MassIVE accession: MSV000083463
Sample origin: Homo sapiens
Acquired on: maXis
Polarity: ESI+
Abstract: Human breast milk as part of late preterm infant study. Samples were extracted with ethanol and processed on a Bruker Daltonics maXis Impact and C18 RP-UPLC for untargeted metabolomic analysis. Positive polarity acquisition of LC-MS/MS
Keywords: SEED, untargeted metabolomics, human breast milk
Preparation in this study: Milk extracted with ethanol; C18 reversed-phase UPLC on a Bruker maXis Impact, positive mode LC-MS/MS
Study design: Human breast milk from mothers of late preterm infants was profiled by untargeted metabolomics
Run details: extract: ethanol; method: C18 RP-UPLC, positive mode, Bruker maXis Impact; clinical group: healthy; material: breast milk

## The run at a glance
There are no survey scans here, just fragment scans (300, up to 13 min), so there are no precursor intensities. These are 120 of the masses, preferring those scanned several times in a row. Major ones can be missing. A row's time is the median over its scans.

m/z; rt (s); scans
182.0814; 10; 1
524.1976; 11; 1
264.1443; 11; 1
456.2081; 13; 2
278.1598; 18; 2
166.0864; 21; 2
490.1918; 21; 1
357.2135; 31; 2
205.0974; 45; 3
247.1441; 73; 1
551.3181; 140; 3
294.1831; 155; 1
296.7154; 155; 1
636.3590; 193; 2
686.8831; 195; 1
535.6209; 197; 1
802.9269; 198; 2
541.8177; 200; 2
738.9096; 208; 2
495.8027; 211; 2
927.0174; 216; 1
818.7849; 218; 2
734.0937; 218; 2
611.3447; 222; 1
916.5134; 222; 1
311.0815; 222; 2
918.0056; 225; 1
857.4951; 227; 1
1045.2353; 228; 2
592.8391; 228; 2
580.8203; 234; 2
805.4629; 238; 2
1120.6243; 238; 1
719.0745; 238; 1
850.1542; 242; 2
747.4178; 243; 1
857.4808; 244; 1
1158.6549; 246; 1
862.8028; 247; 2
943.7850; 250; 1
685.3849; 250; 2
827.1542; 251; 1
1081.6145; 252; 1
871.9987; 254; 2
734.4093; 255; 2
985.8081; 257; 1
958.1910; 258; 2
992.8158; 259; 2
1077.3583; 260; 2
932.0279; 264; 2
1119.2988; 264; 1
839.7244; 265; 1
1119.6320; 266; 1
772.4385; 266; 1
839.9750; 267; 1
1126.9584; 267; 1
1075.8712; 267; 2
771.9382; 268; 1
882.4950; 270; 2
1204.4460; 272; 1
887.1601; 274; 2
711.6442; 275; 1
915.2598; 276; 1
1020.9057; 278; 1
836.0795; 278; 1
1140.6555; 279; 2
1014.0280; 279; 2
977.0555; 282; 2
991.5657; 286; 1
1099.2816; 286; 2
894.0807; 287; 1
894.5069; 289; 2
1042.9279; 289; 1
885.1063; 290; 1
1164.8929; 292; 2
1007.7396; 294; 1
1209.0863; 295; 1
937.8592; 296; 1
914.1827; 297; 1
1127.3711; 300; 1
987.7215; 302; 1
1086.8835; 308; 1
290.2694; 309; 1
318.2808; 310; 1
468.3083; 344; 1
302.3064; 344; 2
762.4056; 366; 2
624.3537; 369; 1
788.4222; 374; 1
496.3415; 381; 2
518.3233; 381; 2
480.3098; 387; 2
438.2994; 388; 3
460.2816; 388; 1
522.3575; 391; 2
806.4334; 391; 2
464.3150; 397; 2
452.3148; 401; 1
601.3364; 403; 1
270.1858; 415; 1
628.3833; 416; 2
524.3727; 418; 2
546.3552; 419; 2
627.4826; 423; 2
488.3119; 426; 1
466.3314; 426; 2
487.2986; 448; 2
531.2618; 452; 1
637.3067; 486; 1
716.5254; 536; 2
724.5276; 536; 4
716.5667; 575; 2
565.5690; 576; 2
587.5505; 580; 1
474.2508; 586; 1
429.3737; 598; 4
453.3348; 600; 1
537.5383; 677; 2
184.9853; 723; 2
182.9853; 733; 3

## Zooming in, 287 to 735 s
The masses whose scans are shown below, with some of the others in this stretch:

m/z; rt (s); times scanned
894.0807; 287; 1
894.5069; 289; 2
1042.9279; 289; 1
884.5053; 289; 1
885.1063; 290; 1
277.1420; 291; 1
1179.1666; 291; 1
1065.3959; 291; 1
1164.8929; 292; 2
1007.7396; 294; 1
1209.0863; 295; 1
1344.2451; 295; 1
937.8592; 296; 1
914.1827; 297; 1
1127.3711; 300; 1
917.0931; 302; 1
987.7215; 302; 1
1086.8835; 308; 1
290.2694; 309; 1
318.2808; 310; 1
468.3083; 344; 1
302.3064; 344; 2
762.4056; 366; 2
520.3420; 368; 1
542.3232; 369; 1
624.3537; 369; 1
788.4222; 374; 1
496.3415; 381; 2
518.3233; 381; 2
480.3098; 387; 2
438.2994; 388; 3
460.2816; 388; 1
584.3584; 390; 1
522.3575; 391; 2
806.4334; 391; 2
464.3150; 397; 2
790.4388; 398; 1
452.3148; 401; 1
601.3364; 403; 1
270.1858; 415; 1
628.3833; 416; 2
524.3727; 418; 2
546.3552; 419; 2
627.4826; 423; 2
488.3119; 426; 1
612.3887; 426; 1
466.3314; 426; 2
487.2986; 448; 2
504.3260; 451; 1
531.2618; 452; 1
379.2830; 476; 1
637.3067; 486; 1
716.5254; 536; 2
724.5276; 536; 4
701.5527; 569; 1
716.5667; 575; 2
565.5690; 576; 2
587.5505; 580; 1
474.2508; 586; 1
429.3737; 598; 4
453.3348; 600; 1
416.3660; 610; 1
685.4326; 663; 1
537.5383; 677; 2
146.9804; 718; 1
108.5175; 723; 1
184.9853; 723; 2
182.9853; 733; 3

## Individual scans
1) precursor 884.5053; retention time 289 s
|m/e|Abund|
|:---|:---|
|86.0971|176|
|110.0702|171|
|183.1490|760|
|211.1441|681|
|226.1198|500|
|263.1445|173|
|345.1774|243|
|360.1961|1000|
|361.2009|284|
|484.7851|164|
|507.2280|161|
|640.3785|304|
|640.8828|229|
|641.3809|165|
By mass alone: 86.0971 C5H12N+. Often a marker: 86.0971 (leucine or isoleucine immonium); isomers are possible.

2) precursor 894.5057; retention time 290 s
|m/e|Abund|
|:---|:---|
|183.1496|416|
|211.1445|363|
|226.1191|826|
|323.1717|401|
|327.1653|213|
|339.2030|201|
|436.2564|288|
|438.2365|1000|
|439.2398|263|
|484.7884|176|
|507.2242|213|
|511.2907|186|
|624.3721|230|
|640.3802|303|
No confident match or formula.

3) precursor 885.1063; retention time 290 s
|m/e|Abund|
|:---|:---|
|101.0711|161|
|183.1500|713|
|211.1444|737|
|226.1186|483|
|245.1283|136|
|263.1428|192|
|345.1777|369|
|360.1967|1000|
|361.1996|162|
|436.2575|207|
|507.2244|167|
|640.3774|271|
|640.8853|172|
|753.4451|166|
By mass alone: 101.0711 C4H9N2O+.

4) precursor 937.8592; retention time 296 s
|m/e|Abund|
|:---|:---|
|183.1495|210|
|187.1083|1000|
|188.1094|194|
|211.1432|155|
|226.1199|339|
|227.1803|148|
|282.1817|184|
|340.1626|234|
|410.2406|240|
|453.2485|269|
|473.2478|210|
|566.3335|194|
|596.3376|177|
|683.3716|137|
No annotation.

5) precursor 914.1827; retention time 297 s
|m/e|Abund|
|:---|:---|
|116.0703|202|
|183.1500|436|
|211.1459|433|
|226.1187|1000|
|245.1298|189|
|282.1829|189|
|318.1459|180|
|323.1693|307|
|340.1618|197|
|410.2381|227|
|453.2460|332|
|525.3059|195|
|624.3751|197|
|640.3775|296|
By mass alone: 116.0703 C5H10NO2+.

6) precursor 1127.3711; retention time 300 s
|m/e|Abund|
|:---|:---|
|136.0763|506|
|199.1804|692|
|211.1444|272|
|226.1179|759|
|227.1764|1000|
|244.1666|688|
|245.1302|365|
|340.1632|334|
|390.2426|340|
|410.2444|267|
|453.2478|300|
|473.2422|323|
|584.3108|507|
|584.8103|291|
By mass alone: 136.0763 C8H10NO+. Often a marker: 136.0763 (tyrosine immonium); isomers are possible.

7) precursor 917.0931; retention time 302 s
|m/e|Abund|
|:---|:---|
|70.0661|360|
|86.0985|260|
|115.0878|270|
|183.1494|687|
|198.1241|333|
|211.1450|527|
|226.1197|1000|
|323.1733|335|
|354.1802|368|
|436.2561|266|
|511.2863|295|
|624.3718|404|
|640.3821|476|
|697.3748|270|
By mass alone: 115.0878 C5H11N2O+, 70.0661 C4H8N+. Often a marker: 70.0661 (proline immonium); isomers are possible.

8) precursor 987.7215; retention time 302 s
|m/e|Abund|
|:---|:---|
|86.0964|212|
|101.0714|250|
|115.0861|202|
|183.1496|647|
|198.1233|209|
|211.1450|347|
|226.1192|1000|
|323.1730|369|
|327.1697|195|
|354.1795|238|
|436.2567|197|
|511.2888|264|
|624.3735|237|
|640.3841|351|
By mass alone: 115.0861 C5H11N2O+, 101.0714 C4H9N2O+, 86.0964 C5H12N+. Often a marker: 86.0964 (leucine or isoleucine immonium); isomers are possible.

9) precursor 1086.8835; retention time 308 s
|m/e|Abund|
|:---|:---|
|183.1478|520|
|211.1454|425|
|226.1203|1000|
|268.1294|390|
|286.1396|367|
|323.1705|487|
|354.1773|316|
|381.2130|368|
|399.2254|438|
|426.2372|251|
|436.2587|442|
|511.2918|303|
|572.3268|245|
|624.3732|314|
Not annotated.

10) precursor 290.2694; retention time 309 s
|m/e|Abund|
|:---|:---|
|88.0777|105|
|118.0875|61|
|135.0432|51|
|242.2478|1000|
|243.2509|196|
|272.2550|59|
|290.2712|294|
Ion C16H36NO3+, likely [M+H]+ of C16H35NO3; structure open. Estimated probability 0.81. Class: Organonitrogen compounds.
Peak formulas, by exact mass: 118.0875: C5H12NO2+; 242.2478: C15H32NO+ (loss of CH4O2); 290.2712: C16H36NO3+ precursor
Ranked candidates for C16H35NO3 [M+H]+: N,N-bis(2-hydroxyethyl)dodecan-1-amine oxide, CCCCCCCCCCCC[N+]([O-])(CCO)CCO, p=46%; something else, p=54%

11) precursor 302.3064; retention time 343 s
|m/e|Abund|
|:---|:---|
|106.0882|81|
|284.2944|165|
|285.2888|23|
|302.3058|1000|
Composition C18H40NO2+; not identified further. This scan alone may not settle the call. Estimated probability 0.98.
Peak formulas, by exact mass: 284.2944: C18H38NO+ (loss of H2O); 302.3058: C18H40NO2+ precursor

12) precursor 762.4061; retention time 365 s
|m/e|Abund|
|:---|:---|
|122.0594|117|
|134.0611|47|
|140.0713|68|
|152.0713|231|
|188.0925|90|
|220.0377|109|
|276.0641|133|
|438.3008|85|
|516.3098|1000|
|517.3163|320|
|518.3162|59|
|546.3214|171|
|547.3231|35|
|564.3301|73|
By mass alone: 152.0713 C8H10NO2+, 140.0713 C7H10NO2+.

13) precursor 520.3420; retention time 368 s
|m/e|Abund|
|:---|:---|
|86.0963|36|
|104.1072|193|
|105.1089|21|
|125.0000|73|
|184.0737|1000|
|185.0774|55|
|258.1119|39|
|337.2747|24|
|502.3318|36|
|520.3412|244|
lysophosphatidylcholine; LPC 18:2; C26H50NO7P; [M+H]+.
Peak formulas, by exact mass: 104.1072: C5H14NO+; 125.0000: C2H6O4P+; 184.0737: C5H15NO4P+; 520.3412: C26H51NO7P+ precursor

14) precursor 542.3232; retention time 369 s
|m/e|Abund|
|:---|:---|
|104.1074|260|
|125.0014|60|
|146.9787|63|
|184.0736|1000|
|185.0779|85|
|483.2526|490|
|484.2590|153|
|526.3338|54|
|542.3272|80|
Comes out with scan 13, and the two masses fit one molecule, C26H50NO7P, as [M+H]+ there and [M+Na]+ here. So this ion is probably C26H50NNaO7P+.
Peak formulas, by exact mass: 104.1074: C5H14NO+; 542.3272: C26H50NNaO7P+ precursor

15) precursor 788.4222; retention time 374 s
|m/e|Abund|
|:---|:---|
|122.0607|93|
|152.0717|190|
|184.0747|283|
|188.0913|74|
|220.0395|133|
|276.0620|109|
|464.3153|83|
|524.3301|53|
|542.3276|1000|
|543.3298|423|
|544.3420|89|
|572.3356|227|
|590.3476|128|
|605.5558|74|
By mass alone: 152.0717 C8H10NO2+, 122.0607 C7H8NO+.

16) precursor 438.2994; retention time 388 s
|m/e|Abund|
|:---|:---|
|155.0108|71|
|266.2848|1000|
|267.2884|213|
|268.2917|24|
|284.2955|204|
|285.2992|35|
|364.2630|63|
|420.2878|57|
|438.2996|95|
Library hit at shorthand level: LPE O-16:1 | C21H44NO6P | [M+H]+. Class: ether lysophosphatidylethanolamine.
Peak formulas, by exact mass: 155.0108: C3H8O5P+; 266.2848: C18H36N+; 284.2955: C18H38NO+; 364.2630: C18H39NO4P+ (loss of C3H6O2); 420.2878: C21H43NO5P+ (loss of H2O); 438.2996: C21H45NO6P+ precursor

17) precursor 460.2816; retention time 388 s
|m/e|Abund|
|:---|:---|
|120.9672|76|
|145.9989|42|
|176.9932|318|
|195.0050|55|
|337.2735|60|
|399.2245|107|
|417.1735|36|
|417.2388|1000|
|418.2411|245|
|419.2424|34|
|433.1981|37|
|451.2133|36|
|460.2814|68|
Elutes with scan 16, and together they fit one molecule, C21H44NO6P, as [M+H]+ there and [M+Na]+ here. A weak lead: LPE O-16:1, C21H44NO6P, [M+Na]+. Estimated probability 0.54.
Peak formulas, by exact mass: 145.9989: C2H6NNaO3P+; 176.9932: C3H7NaO5P+; 337.2735: C19H38NaO3+; 399.2245: C19H37NaO5P+ (loss of C2H7NO); 417.2388: C19H39NaO6P+ (loss of C2H5N); 460.2814: C21H44NNaO6P+ precursor

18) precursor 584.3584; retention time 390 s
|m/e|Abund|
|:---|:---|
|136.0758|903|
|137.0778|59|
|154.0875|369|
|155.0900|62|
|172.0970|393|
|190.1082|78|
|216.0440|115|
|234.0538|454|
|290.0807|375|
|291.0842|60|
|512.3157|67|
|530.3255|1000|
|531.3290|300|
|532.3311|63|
Precursor loses 3 H2O to 530.3255. By mass alone: 154.0875 C8H12NO2+.

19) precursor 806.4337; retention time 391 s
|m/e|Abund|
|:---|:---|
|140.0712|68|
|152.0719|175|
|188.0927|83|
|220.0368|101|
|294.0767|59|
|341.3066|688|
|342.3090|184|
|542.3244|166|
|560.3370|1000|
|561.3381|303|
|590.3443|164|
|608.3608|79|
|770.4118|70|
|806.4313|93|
By mass alone: 152.0719 C8H10NO2+, 140.0712 C7H10NO2+.

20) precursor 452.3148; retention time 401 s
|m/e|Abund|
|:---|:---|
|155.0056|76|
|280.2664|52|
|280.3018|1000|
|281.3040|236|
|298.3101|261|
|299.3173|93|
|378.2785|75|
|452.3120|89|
A weak lead: LPE O-17:1, C22H46NO6P, [M+H]+. Estimated probability 0.63.
Peak formulas, by exact mass: 280.3018: C19H38N+; 298.3101: C19H40NO+; 378.2785: C19H41NO4P+ (loss of C3H6O2); 452.3120: C22H47NO6P+ precursor

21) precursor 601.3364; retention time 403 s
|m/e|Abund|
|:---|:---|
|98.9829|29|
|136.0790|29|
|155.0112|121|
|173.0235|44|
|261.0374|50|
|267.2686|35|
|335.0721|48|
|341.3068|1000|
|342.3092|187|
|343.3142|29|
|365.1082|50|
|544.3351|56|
Probably LPI 18:0, C27H53O12P, as [M+H]+. Estimated probability 0.78.
Peak formulas, by exact mass: 155.0112: C3H8O5P+; 261.0374: C6H14O9P+; 335.0721: C9H20O11P+; 341.3068: C21H41O3+

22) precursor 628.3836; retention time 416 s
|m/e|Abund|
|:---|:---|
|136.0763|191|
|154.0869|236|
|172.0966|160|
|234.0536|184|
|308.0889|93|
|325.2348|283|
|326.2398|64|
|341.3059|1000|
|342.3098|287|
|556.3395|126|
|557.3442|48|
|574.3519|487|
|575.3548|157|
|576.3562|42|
Precursor loses 3 H2O to 574.3519. By mass alone: 154.0869 C8H12NO2+, 136.0763 C8H10NO+. Often a marker: 136.0763 (tyrosine immonium); isomers are possible.

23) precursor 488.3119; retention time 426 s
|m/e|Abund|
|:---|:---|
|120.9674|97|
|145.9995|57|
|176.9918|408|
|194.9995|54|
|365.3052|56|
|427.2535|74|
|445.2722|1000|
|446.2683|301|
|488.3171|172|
Probably LPE O-18:1, C23H48NO6P, as [M+Na]+. Estimated probability 0.72.
Peak formulas, by exact mass: 145.9995: C4H5NO3P+; 176.9918: C3H7NaO5P+; 445.2722: C21H43NaO6P+ (loss of C2H5N); 488.3171: C23H48NNaO6P+ precursor

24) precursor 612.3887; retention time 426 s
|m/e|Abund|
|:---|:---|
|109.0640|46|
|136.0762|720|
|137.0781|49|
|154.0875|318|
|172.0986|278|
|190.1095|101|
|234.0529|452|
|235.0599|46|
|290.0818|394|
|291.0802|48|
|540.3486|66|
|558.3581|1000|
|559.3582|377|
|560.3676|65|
Precursor loses 3 H2O to 558.3581. By mass alone: 154.0875 C8H12NO2+.

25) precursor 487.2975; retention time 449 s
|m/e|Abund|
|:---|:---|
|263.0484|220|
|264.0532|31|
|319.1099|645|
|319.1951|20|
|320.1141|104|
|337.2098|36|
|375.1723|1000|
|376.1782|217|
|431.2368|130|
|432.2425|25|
[M+H]+ of C29H43O4P; best candidate, uncertain: CC(C)(C)c1cc2c(c(C(C)(C)C)c1)OP(=O)(O)Oc1c(cc(C(C)(C)C)cc1C(C)(C)C)C2. Estimated probability 0.58. Class: Organic phosphoric acids and derivatives.
Peak formulas, by exact mass: 319.1099: C17H20O4P+; 375.1723: C21H28O4P+; 431.2368: C25H36O4P+ (loss of C4H8)
Ranked candidates for C29H43O4P [M+H]+: CC(C)(C)c1cc2c(c(C(C)(C)C)c1)OP(=O)(O)Oc1c(cc(C(C)(C)C)cc1C(C)(C)C)C2, p=58%; something else, p=42%

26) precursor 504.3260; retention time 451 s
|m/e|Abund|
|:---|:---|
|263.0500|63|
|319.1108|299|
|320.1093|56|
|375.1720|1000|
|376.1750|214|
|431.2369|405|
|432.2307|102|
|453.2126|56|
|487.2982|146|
Appears at about the same time as scan 25, and the two masses fit one molecule, C29H43O4P, as [M+H]+ there and [M+NH4]+ here. [M+NH4]+ of C29H43O4P; best candidate, uncertain: CC(C)(C)c1cc2c(c(C(C)(C)C)c1)OP(=O)(O)Oc1c(cc(C(C)(C)C)cc1C(C)(C)C)C2. Estimated probability 0.62.
Peak formulas, by exact mass: 319.1108: C17H20O4P+; 375.1720: C21H28O4P+; 431.2369: C25H36O4P+ (loss of C4H11N); 432.2307: C24H35NO4P+ (loss of C5H12); 487.2982: C29H44O4P+ (loss of NH3)
Ranked candidates for C29H43O4P [M+NH4]+: CC(C)(C)c1cc2c(c(C(C)(C)C)c1)OP(=O)(O)Oc1c(cc(C(C)(C)C)cc1C(C)(C)C)C2, p=62%; something else, p=38%

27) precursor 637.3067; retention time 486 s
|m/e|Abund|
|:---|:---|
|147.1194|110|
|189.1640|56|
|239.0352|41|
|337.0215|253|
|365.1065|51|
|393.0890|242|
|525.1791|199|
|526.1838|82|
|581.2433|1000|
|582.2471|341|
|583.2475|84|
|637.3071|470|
Ion formula probably C33H51O8P2+. Estimated probability 0.58.
Peak formulas, by exact mass: 189.1640: C14H21+; 365.1065: C18H23O4P2+; 393.0890: C15H23O8P2+; 525.1791: C25H35O8P2+; 581.2433: C29H43O8P2+ (loss of C4H8); 637.3071: C33H51O8P2+ precursor
Ranked candidates for C33H50O8P2 [M+H]+: CC(C)(C)c1ccc(OP2(=O)OCC3(CO2)COP(=O)(Oc2ccc(C(C)(C)C)cc2C(C)(C)C)OC3)c(C(C)(C)C)c1, p=47%; something else, p=53%

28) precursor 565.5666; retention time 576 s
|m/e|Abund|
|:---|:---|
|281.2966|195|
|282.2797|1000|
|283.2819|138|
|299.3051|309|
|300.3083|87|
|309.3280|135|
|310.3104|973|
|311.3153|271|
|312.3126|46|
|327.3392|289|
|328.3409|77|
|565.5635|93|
Likely N-[2-(hexadecanoylamino)ethyl]octadecanamide, CCCCCCCCCCCCCCCCCC(=O)NCCNC(=O)CCCCCCCCCCCCCCC or a close isomer (C36H72N2O2, [M+H]+). Estimated probability 0.73. Class: Fatty Acyls.
Peak formulas, by exact mass: 281.2966: C18H37N2+; 282.2797: C18H36NO+; 299.3051: C18H39N2O+; 309.3280: C20H41N2+; 310.3104: C20H40NO+; 327.3392: C20H43N2O+; 565.5635: C36H73N2O2+ precursor

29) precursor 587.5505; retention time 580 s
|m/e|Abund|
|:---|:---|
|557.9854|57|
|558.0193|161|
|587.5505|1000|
Elutes with scan 28, and together they fit one molecule, C36H72N2O2, as [M+H]+ there and [M+Na]+ here. So this ion is probably C36H72N2NaO2+.

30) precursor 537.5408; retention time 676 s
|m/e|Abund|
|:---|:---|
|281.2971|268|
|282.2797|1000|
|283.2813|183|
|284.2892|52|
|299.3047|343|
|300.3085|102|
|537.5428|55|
Tentatively N-[2-(hexadecanoylamino)ethyl]hexadecanamide, CCCCCCCCCCCCCCCC(=O)NCCNC(=O)CCCCCCCCCCCCCCC or a related isomer (C34H68N2O2, [M+H]+). Estimated probability 0.64. Class: Fatty Acyls.
Peak formulas, by exact mass: 281.2971: C18H37N2+; 282.2797: C18H36NO+; 299.3047: C18H39N2O+

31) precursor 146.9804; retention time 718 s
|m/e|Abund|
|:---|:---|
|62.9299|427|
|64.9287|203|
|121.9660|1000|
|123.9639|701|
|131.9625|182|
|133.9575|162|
Reads as inorganic or metal-containing ion. Estimated probability 0.80.

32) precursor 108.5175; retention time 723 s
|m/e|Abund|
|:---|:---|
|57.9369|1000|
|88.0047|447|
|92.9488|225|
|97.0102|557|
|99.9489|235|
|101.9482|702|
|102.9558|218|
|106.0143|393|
Reads as inorganic or metal-containing ion. This scan alone may not settle the call. Estimated probability 0.69.

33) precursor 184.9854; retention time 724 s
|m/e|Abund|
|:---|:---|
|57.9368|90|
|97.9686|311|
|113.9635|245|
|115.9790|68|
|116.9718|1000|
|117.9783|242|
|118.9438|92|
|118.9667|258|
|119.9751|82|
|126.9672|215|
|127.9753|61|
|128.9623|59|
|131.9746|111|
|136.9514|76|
Reads as inorganic or metal-containing ion. Estimated probability 0.80.

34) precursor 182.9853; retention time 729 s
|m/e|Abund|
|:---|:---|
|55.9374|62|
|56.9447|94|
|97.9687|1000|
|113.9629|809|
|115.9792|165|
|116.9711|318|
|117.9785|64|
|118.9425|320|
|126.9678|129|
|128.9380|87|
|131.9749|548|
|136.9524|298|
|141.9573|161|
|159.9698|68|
Reads as inorganic or metal-containing ion. Estimated probability 0.80.

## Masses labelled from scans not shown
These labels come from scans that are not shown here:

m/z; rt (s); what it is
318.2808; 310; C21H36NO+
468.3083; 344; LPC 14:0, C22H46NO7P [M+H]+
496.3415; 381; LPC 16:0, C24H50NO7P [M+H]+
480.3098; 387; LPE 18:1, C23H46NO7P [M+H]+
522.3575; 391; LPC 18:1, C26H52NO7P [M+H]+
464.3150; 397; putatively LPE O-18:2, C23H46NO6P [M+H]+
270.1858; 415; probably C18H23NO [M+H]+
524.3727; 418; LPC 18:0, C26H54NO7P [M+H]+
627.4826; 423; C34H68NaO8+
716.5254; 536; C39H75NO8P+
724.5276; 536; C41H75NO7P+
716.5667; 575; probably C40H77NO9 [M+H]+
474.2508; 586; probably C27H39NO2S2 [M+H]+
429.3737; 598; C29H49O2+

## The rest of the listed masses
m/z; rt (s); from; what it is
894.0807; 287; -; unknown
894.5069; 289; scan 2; unknown
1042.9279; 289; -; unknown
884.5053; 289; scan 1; unknown
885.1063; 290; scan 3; unknown
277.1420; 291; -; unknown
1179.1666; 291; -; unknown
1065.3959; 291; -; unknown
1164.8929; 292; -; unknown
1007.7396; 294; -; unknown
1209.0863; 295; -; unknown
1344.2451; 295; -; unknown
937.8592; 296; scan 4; unknown
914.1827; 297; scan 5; unknown
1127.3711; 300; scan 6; unknown
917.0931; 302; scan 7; unknown
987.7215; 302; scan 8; unknown
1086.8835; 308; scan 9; unknown
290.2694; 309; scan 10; probably C16H35NO3 [M+H]+
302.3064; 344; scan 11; probably C18H40NO2+
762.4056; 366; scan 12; unknown
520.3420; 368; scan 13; LPC 18:2, C26H50NO7P [M+H]+
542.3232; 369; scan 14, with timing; probably [M+Na]+ of the molecule that gives 520.3420 (LPC 18:2)
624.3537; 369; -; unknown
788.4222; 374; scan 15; unknown
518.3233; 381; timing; probably [M+Na]+ of the molecule that gives 496.3415 (LPC 16:0)
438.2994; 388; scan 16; putatively LPE O-16:1, C21H44NO6P [M+H]+
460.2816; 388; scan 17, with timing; probably [M+Na]+ of the molecule that gives 438.2994 (putatively LPE O-16:1)
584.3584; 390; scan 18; unknown
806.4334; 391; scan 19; unknown
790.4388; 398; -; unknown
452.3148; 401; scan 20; tentatively LPE O-17:1, C22H46NO6P [M+H]+
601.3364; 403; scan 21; likely LPI 18:0, C27H53O12P [M+H]+
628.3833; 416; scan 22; unknown
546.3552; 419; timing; probably [M+Na]+ of the molecule that gives 524.3727 (LPC 18:0)
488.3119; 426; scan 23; likely LPE O-18:1, C23H48NO6P [M+Na]+
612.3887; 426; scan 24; unknown
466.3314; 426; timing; probably [M+H]+ of the molecule that gives 488.3119 (likely LPE O-18:1)
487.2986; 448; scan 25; tentatively CC(C)(C)c1cc2c(c(C(C)(C)C)c1)OP(=O)(O)Oc1c(cc(C(C)(C)C)cc1C(C)(C)C)C2, C29H43O4P [M+H]+, usually a lab contaminant
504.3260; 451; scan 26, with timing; probably [M+NH4]+ of the molecule that gives 487.2986 (C29H43O4P), usually a lab contaminant
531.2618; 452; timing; probably [M+2Na-H]+ of the molecule that gives 487.2986 (C29H43O4P), usually a lab contaminant
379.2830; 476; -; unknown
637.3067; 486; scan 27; tentatively C33H51O8P2+
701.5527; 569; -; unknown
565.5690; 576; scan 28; likely N-[2-(hexadecanoylamino)ethyl]octadecanamide or an isomer, C36H72N2O2 [M+H]+, usually a lab contaminant
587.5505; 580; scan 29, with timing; probably [M+Na]+ of the molecule that gives 565.5690 (likely N-[2-(hexadecanoylamino)ethyl]octadecanamide or an isomer), usually a lab contaminant
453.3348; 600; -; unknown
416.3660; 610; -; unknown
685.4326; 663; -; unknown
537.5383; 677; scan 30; tentatively N-[2-(hexadecanoylamino)ethyl]hexadecanamide or an isomer, C34H68N2O2 [M+H]+, usually a lab contaminant
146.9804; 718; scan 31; probably an inorganic or metal-containing ion
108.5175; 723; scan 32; probably an inorganic or metal-containing ion
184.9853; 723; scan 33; probably an inorganic or metal-containing ion
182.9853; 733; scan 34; probably an inorganic or metal-containing ion

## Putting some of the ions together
- At 368 s, 2 masses probably come from one molecule, LPC 18:2 (C26H50NO7P): 520.3420 [M+H]+ and 542.3232 [M+Na]+.
- At 381 s, 2 masses probably come from one molecule, LPC 16:0 (C24H50NO7P): 496.3415 [M+H]+ and 518.3233 [M+Na]+.
- At 388 s, 2 masses probably come from one molecule, putatively LPE O-16:1 (C21H44NO6P): 438.2994 [M+H]+ and 460.2816 [M+Na]+.
- At 418 s, 2 masses probably come from one molecule, LPC 18:0 (C26H54NO7P): 524.3727 [M+H]+ and 546.3552 [M+Na]+.
- At 426 s, 2 masses probably come from one molecule, likely LPE O-18:1 (C23H48NO6P): 488.3119 [M+Na]+ and 466.3314 [M+H]+.
- At 448 s, 3 masses probably come from one molecule, tentatively CC(C)(C)c1cc2c(c(C(C)(C)C)c1)OP(=O)(O)Oc1c(cc(C(C)(C)C)cc1C(C)(C)C)C2 (C29H43O4P), usually a lab contaminant: 487.2986 [M+H]+, 504.3260 [M+NH4]+ and 531.2618 [M+2Na-H]+.
- At 576 s, 2 masses probably come from one molecule, likely N-[2-(hexadecanoylamino)ethyl]octadecanamide or an isomer (C36H72N2O2), usually a lab contaminant: 565.5690 [M+H]+ and 587.5505 [M+Na]+.